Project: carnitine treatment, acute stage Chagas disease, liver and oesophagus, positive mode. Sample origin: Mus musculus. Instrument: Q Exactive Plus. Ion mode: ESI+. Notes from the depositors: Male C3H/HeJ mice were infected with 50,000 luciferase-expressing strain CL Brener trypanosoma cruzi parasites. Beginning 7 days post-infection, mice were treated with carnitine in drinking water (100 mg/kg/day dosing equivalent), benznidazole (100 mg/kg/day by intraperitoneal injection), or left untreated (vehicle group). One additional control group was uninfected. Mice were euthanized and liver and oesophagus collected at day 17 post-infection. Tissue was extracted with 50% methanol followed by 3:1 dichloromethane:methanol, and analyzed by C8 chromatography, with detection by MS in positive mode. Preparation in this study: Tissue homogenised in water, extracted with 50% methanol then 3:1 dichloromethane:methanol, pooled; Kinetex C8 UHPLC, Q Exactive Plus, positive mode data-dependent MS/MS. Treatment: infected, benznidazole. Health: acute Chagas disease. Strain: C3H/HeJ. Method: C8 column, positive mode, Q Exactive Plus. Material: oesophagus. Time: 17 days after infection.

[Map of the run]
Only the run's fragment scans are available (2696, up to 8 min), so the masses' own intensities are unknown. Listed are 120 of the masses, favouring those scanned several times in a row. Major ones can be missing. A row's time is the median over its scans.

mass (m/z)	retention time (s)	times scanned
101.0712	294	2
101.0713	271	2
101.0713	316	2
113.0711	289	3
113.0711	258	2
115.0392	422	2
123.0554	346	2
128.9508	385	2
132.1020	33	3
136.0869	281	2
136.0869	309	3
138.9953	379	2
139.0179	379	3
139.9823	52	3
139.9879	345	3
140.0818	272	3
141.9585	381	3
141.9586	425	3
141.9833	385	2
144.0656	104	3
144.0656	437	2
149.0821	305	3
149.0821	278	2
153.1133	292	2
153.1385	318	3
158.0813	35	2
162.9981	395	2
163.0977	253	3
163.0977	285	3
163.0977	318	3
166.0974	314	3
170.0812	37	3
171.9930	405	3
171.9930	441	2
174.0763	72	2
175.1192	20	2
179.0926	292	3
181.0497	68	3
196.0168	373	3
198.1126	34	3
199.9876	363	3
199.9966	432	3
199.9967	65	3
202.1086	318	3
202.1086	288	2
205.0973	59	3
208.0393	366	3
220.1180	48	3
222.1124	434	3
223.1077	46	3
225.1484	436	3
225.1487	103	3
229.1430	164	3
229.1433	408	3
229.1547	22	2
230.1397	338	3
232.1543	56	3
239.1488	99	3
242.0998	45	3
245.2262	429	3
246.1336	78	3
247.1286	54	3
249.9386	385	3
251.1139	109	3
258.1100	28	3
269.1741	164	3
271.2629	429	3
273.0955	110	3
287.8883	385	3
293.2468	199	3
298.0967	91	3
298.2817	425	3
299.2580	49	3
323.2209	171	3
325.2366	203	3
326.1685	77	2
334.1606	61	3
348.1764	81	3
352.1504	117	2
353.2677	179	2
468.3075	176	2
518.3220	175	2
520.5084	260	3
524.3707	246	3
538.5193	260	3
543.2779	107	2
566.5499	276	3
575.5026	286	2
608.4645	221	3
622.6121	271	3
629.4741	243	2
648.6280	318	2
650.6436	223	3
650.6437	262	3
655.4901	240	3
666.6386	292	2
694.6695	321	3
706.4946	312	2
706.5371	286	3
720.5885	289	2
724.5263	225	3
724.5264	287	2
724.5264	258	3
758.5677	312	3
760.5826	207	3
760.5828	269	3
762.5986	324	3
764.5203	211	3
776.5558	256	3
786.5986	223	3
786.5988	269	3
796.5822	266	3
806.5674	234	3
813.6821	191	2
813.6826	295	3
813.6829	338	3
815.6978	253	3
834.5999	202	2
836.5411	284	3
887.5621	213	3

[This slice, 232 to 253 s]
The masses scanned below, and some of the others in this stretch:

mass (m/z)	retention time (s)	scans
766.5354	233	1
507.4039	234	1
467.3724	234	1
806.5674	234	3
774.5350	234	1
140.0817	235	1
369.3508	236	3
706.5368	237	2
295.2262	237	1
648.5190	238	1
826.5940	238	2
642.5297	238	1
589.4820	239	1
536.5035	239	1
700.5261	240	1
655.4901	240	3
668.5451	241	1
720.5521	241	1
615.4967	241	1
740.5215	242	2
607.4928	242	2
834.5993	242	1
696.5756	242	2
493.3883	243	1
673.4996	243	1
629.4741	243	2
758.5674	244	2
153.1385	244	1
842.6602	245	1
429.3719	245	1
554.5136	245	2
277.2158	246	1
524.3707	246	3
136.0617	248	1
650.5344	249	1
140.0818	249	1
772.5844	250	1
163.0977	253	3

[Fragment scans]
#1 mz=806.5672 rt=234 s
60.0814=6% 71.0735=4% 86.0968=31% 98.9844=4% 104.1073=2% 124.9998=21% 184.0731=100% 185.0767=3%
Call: Level 3: PC 38:6 | C46H80NO8P | [M+H]+. Only the total of carbons and double bonds is known.
Assigned peaks:
184.0731 C5H15NO4P+
124.9998 C2H6O4P+
86.0968 C5H12N+
60.0814 C3H10N+

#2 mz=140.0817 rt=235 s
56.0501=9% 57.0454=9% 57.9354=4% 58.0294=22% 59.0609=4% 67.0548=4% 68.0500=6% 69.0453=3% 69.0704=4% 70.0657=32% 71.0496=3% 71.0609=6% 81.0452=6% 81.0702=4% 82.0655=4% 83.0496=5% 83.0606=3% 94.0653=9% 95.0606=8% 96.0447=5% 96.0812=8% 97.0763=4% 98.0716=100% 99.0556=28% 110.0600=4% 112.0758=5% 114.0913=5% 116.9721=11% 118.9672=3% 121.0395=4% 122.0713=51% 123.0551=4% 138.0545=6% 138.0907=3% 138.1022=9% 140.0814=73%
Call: Likely formula C6H9N3O ([M+H]+, ion C6H10N3O+). Confidence 0.72.
Assigned peaks:
140.0814 C6H10N3O+ (precursor)
122.0713 C6H8N3+ (H2O lost)
99.0556 C4H7N2O+ (C2H3N lost)
98.0716 C4H8N3+ (C2H2O lost)
97.0763 C5H9N2+ (HNCO lost)
96.0447 C5H6NO+ (CH4N2 lost)
95.0606 C5H7N2+ (CH3NO lost)
83.0496 C5H7O+ (CH3N3 lost)
82.0655 C5H8N+ (CH2N2O lost)
81.0452 C4H5N2+ (C2H5NO lost)
71.0609 C3H7N2+ (C3H3NO lost)
70.0657 C4H8N+ (C2H2N2O lost)
68.0500 C4H6N+ (C2H4N2O lost)
67.0548 C5H7+ (CH3N3O lost)
58.0294 C2H4NO+ (C4H6N2 lost)
57.0454 C2H5N2+ (C4H5NO lost)
56.0501 C3H6N+ (C3H4N2O lost)

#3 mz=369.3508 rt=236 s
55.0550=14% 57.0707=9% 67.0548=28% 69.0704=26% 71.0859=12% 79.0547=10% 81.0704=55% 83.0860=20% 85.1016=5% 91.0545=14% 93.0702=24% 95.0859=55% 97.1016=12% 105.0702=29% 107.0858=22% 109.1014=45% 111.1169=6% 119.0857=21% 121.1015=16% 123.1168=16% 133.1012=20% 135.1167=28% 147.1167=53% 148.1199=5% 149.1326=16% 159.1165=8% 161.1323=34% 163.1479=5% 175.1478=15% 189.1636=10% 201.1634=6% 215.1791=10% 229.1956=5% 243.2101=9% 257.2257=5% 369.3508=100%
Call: Ion formula C27H45+; adduct and structure open. Confidence 1.00. Likely class: Steroids and steroid derivatives.
Assigned peaks:
369.3508 C27H45+ (precursor)
229.1956 C17H25+ (C10H20 lost)
215.1791 C16H23+ (C11H22 lost)
201.1634 C15H21+ (C12H24 lost)
189.1636 C14H21+ (C13H24 lost)
175.1478 C13H19+ (C14H26 lost)
163.1479 C12H19+
161.1323 C12H17+
159.1165 C12H15+
149.1326 C11H17+
147.1167 C11H15+
135.1167 C10H15+
133.1012 C10H13+
123.1168 C9H15+
119.0857 C9H11+
111.1169 C8H15+
109.1014 C8H13+
107.0858 C8H11+
105.0702 C8H9+
97.1016 C7H13+
95.0859 C7H11+
93.0702 C7H9+
91.0545 C7H7+
85.1016 C6H13+
83.0860 C6H11+
81.0704 C6H9+
79.0547 C6H7+
71.0859 C5H11+
69.0704 C5H9+
67.0548 C5H7+
57.0707 C4H9+
55.0550 C4H7+

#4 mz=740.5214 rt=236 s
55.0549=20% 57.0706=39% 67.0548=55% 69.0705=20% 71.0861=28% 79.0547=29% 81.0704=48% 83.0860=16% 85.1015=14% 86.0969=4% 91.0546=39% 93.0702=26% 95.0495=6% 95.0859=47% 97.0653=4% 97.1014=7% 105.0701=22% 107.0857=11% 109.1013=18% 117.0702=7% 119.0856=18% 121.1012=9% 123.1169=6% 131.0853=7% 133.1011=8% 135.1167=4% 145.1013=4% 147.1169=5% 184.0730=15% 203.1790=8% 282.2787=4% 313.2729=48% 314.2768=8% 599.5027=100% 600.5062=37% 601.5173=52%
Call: Ion formula C41H75NO8P+; adduct and structure open. Confidence 0.99. Likely class: Glycerophospholipids.
Assigned peaks:
599.5027 C39H67O4+ (C2H8NO4P lost)
282.2787 C18H36NO+
203.1790 C15H23+
184.0730 C5H15NO4P+
147.1169 C11H15+
145.1013 C11H13+
133.1011 C10H13+
131.0853 C10H11+
123.1169 C9H15+
119.0856 C9H11+
117.0702 C9H9+
109.1013 C8H13+
107.0857 C8H11+
105.0701 C8H9+
97.1014 C7H13+
95.0859 C7H11+
95.0495 C6H7O+
93.0702 C7H9+
91.0546 C7H7+
86.0969 C5H12N+
85.1015 C6H13+
83.0860 C6H11+
81.0704 C6H9+
79.0547 C6H7+
71.0861 C5H11+
69.0705 C5H9+
67.0548 C5H7+
57.0706 C4H9+
55.0549 C4H7+

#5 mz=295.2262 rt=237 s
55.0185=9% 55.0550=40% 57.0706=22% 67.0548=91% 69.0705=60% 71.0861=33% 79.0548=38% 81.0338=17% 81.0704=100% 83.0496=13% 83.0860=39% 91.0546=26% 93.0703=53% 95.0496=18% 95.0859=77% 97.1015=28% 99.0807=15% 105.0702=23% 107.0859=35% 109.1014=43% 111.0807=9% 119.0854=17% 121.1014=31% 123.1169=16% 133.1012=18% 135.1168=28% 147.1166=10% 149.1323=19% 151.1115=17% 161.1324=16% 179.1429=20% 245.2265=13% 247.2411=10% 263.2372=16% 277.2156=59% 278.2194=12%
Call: Ion formula C18H31O3+; adduct and structure open. Confidence 1.00.
Assigned peaks:
277.2156 C18H29O2+ (H2O lost)
179.1429 C12H19O+ (C6H12O2 lost)
161.1324 C12H17+ (C6H14O3 lost)
151.1115 C10H15O+ (C8H16O2 lost)
149.1323 C11H17+ (C7H14O3 lost)
147.1166 C11H15+ (C7H16O3 lost)
135.1168 C10H15+ (C8H16O3 lost)
133.1012 C10H13+ (C8H18O3 lost)
123.1169 C9H15+ (C9H16O3 lost)
119.0854 C9H11+ (C9H20O3 lost)
111.0807 C7H11O+ (C11H20O2 lost)
109.1014 C8H13+ (C10H18O3 lost)
107.0859 C8H11+ (C10H20O3 lost)
105.0702 C8H9+ (C10H22O3 lost)
99.0807 C6H11O+ (C12H20O2 lost)
97.1015 C7H13+ (C11H18O3 lost)
95.0859 C7H11+
95.0496 C6H7O+
93.0703 C7H9+
91.0546 C7H7+
83.0860 C6H11+
83.0496 C5H7O+
81.0704 C6H9+
81.0338 C5H5O+
79.0548 C6H7+
71.0861 C5H11+
69.0705 C5H9+
67.0548 C5H7+
57.0706 C4H9+
55.0550 C4H7+
55.0185 C3H3O+

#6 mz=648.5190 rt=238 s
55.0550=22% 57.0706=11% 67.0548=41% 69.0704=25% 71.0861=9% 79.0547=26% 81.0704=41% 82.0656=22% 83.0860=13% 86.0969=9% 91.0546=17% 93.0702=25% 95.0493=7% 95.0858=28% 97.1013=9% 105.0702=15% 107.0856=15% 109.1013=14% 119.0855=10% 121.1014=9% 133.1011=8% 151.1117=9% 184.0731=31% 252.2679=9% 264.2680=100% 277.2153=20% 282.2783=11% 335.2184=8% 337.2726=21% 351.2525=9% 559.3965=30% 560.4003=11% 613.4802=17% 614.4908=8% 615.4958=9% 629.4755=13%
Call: Formula candidates: C39H70NO6+ 0.72. Under C39H70NO6+: assigned ions: 351.2525 C21H35O4+, 264.2680 C18H34N+, 151.1117 C10H15O+, 133.1011 C10H13+, 119.0855 C9H11+, 109.1013 C8H13+, 107.0856 C8H11+, 105.0702 C8H9+, 97.1013 C7H13+, 95.0858 C7H11+, 95.0493 C6H7O+, 93.0702 C7H9+, 91.0546 C7H7+, 83.0860 C6H11+, 81.0704 C6H9+, 79.0547 C6H7+, 71.0861 C5H11+, 69.0704 C5H9+, 67.0548 C5H7+, 57.0706 C4H9+, 55.0550 C4H7+. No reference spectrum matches.

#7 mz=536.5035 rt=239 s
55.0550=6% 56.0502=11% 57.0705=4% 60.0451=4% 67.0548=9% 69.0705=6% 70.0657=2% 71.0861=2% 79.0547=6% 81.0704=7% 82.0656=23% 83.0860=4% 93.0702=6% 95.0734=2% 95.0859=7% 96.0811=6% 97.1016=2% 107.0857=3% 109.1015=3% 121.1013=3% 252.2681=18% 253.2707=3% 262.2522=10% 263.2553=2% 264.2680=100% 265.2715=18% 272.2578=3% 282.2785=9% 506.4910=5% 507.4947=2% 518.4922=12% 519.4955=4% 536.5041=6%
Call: Level 3: Cer 18:1;O2/16:1 | C34H65NO3 | [M+H]+.
Assigned peaks:
536.5041 C34H66NO3+ (precursor)
518.4922 C34H64NO2+ (H2O lost)
282.2785 C18H36NO+
264.2680 C18H34N+
252.2681 C17H34N+
96.0811 C6H10N+
95.0859 C7H11+
93.0702 C7H9+
82.0656 C5H8N+
81.0704 C6H9+
79.0547 C6H7+
69.0705 C5H9+
67.0548 C5H7+
56.0502 C3H6N+
55.0550 C4H7+

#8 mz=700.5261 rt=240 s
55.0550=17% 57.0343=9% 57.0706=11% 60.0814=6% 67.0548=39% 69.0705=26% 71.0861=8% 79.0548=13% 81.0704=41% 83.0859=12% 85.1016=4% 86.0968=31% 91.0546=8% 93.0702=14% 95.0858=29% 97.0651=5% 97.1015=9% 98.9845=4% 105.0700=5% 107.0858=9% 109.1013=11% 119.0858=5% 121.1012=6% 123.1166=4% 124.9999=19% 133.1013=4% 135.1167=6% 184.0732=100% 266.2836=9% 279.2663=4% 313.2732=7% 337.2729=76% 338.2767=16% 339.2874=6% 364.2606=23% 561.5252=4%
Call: Ion formula C39H75NO7P+; adduct and structure open. Confidence 1.00. Likely class: Glycerophospholipids.
Assigned peaks:
561.5252 C37H69O3+ (C2H6NO4P lost)
364.2606 C18H39NO4P+
337.2729 C21H37O3+
313.2732 C19H37O3+
266.2836 C18H36N+
184.0732 C5H15NO4P+
135.1167 C10H15+
124.9999 C2H6O4P+
123.1166 C9H15+
119.0858 C9H11+
109.1013 C8H13+
107.0858 C8H11+
105.0700 C8H9+
98.9845 H4O4P+
97.1015 C7H13+
97.0651 C6H9O+
95.0858 C7H11+
93.0702 C7H9+
91.0546 C7H7+
86.0968 C5H12N+
85.1016 C6H13+
83.0859 C6H11+
81.0704 C6H9+
79.0548 C6H7+
71.0861 C5H11+
69.0705 C5H9+
67.0548 C5H7+
60.0814 C3H10N+
57.0706 C4H9+
57.0343 C3H5O+
55.0550 C4H7+

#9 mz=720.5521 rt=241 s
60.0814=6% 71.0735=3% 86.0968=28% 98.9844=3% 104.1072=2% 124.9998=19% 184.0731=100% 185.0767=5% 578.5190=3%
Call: [M+H]+ of PC 31:0, C39H78NO8P (rule-based lipid annotation).
Assigned peaks:
184.0731 C5H15NO4P+
124.9998 C2H6O4P+
86.0968 C5H12N+
60.0814 C3H10N+

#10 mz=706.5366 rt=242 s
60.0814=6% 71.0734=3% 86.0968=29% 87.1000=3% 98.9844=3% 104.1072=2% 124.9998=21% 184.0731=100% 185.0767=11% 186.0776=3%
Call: phosphatidylcholine; PC 30:0; C38H76NO8P; [M+H]+.
Assigned peaks:
184.0731 C5H15NO4P+
124.9998 C2H6O4P+
86.0968 C5H12N+
60.0814 C3H10N+

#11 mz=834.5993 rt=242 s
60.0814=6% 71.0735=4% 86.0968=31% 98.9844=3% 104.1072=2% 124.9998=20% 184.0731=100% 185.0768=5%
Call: Level 3: PC 40:6 | C48H84NO8P | [M+H]+. Only the total of carbons and double bonds is known.
Assigned peaks:
184.0731 C5H15NO4P+
124.9998 C2H6O4P+
86.0968 C5H12N+
60.0814 C3H10N+

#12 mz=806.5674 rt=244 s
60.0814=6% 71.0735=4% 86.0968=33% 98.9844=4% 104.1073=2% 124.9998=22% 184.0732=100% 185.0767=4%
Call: Fragments are those of a phosphatidylcholine. Mass fits PC 38:6, C46H80NO8P, as [M+H]+. Sum composition; the individual chains are not resolved.
Assigned peaks:
184.0732 C5H15NO4P+
124.9998 C2H6O4P+
86.0968 C5H12N+
60.0814 C3H10N+

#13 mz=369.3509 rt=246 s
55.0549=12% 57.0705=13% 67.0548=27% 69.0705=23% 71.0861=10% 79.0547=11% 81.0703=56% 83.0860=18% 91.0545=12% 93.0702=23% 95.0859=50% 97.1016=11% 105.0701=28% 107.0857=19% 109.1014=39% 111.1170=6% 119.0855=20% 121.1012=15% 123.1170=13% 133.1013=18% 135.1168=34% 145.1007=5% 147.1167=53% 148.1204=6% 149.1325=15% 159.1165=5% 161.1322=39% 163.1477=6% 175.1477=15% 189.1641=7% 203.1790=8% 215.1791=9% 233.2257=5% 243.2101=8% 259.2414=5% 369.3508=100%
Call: Ion formula C27H45+; adduct and structure open. Confidence 1.00. Likely class: Steroids and steroid derivatives.
Assigned peaks:
369.3508 C27H45+ (precursor)
259.2414 C19H31+ (C8H14 lost)
215.1791 C16H23+ (C11H22 lost)
203.1790 C15H23+ (C12H22 lost)
189.1641 C14H21+ (C13H24 lost)
175.1477 C13H19+ (C14H26 lost)
163.1477 C12H19+
161.1322 C12H17+
159.1165 C12H15+
149.1325 C11H17+
147.1167 C11H15+
145.1007 C11H13+
135.1168 C10H15+
133.1013 C10H13+
123.1170 C9H15+
119.0855 C9H11+
111.1170 C8H15+
109.1014 C8H13+
107.0857 C8H11+
105.0701 C8H9+
97.1016 C7H13+
95.0859 C7H11+
93.0702 C7H9+
91.0545 C7H7+
83.0860 C6H11+
81.0703 C6H9+
79.0547 C6H7+
71.0861 C5H11+
69.0705 C5H9+
67.0548 C5H7+
57.0705 C4H9+
55.0549 C4H7+

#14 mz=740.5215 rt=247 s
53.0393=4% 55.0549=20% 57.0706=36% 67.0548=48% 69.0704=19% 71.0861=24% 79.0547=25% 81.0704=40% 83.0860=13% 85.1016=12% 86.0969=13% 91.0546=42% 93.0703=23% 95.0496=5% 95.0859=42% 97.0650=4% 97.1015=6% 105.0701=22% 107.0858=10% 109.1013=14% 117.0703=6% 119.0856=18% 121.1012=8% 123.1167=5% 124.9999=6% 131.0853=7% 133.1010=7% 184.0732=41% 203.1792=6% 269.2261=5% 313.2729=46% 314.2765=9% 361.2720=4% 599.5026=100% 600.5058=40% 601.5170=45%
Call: Ion formula C41H75NO8P+; adduct and structure open. Confidence 0.99. Likely class: Glycerophospholipids.
Assigned peaks:
599.5026 C39H67O4+ (C2H8NO4P lost)
269.2261 C20H29+
203.1792 C15H23+
184.0732 C5H15NO4P+
133.1010 C10H13+
131.0853 C10H11+
124.9999 C2H6O4P+
123.1167 C9H15+
119.0856 C9H11+
117.0703 C9H9+
109.1013 C8H13+
107.0858 C8H11+
105.0701 C8H9+
97.1015 C7H13+
97.0650 C6H9O+
95.0859 C7H11+
95.0496 C6H7O+
93.0703 C7H9+
91.0546 C7H7+
86.0969 C5H12N+
85.1016 C6H13+
83.0860 C6H11+
81.0704 C6H9+
79.0547 C6H7+
71.0861 C5H11+
69.0704 C5H9+
67.0548 C5H7+
57.0706 C4H9+
55.0549 C4H7+

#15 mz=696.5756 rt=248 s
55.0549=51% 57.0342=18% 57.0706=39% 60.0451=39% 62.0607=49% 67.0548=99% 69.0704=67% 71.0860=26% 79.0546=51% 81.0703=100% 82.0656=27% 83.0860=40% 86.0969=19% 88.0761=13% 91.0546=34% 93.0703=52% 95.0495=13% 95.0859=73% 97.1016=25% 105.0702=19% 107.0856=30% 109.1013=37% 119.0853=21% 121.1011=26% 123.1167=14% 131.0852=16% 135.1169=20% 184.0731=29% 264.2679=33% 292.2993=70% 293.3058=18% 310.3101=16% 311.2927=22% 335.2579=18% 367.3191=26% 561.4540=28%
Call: Ion C41H78NO7+; neutral C41H77NO7, RDBE 4; structure open.
Assigned peaks:
335.2579 C21H35O3+
310.3101 C20H40NO+
292.2993 C20H38N+
135.1169 C10H15+
131.0852 C10H11+
123.1167 C9H15+
119.0853 C9H11+
109.1013 C8H13+
107.0856 C8H11+
105.0702 C8H9+
97.1016 C7H13+
95.0859 C7H11+
95.0495 C6H7O+
93.0703 C7H9+
91.0546 C7H7+
88.0761 C4H10NO+
86.0969 C5H12N+
83.0860 C6H11+
82.0656 C5H8N+
81.0703 C6H9+
79.0546 C6H7+
71.0860 C5H11+
69.0704 C5H9+
67.0548 C5H7+
62.0607 C2H8NO+
60.0451 C2H6NO+
57.0706 C4H9+
57.0342 C3H5O+
55.0549 C4H7+

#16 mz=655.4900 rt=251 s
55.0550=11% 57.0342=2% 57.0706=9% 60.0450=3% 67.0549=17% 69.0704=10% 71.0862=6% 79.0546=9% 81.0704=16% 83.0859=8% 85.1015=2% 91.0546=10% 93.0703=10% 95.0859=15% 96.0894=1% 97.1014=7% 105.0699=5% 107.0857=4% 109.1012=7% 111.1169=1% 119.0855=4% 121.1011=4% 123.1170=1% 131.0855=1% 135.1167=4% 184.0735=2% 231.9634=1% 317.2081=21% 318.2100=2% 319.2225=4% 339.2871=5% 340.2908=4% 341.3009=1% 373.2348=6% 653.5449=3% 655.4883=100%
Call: Best ion formula, uncertain: C39H68NaO6+.
Assigned peaks:
655.4883 C39H68NaO6+ (precursor)
373.2348 C21H34NaO4+
339.2871 C19H40NaO3+
317.2081 C18H30NaO3+
135.1167 C10H15+
131.0855 C10H11+
123.1170 C9H15+
119.0855 C9H11+
111.1169 C8H15+
109.1012 C8H13+
107.0857 C8H11+
105.0699 C8H9+
97.1014 C7H13+
95.0859 C7H11+
93.0703 C7H9+
91.0546 C7H7+
85.1015 C6H13+
83.0859 C6H11+
81.0704 C6H9+
79.0546 C6H7+
71.0862 C5H11+
69.0704 C5H9+
67.0549 C5H7+
57.0706 C4H9+
57.0342 C3H5O+
55.0550 C4H7+

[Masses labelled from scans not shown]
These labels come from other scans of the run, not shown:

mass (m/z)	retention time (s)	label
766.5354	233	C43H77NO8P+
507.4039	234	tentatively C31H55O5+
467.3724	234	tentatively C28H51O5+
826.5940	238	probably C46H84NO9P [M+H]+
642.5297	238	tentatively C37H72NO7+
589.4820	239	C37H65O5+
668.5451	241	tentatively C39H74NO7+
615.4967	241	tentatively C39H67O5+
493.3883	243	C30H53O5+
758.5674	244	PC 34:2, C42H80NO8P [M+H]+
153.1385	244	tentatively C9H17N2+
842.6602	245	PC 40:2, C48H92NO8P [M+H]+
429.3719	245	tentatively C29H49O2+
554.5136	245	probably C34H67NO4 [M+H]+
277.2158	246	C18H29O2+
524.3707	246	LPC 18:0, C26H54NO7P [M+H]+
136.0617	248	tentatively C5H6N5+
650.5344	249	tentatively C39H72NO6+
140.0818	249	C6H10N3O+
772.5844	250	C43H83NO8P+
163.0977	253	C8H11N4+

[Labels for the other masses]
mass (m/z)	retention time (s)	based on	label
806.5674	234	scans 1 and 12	PC 38:6, C46H80NO8P [M+H]+
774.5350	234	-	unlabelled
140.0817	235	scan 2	probably C6H9N3O [M+H]+
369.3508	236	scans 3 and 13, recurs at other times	C27H45+ (perhaps background, or a peak's tail)
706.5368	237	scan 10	PC 30:0, C38H76NO8P [M+H]+
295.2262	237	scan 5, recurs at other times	C18H31O3+ (perhaps background, or a peak's tail)
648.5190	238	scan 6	unlabelled
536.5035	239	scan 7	Cer 18:1;O2/16:1, C34H65NO3 [M+H]+
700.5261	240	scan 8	C39H75NO7P+
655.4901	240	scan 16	tentatively C39H68NaO6+
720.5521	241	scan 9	PC 31:0, C39H78NO8P [M+H]+
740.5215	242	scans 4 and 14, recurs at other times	C41H75NO8P+ (perhaps background, or a peak's tail)
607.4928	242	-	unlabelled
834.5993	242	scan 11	PC 40:6, C48H84NO8P [M+H]+
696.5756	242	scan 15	C41H78NO7+
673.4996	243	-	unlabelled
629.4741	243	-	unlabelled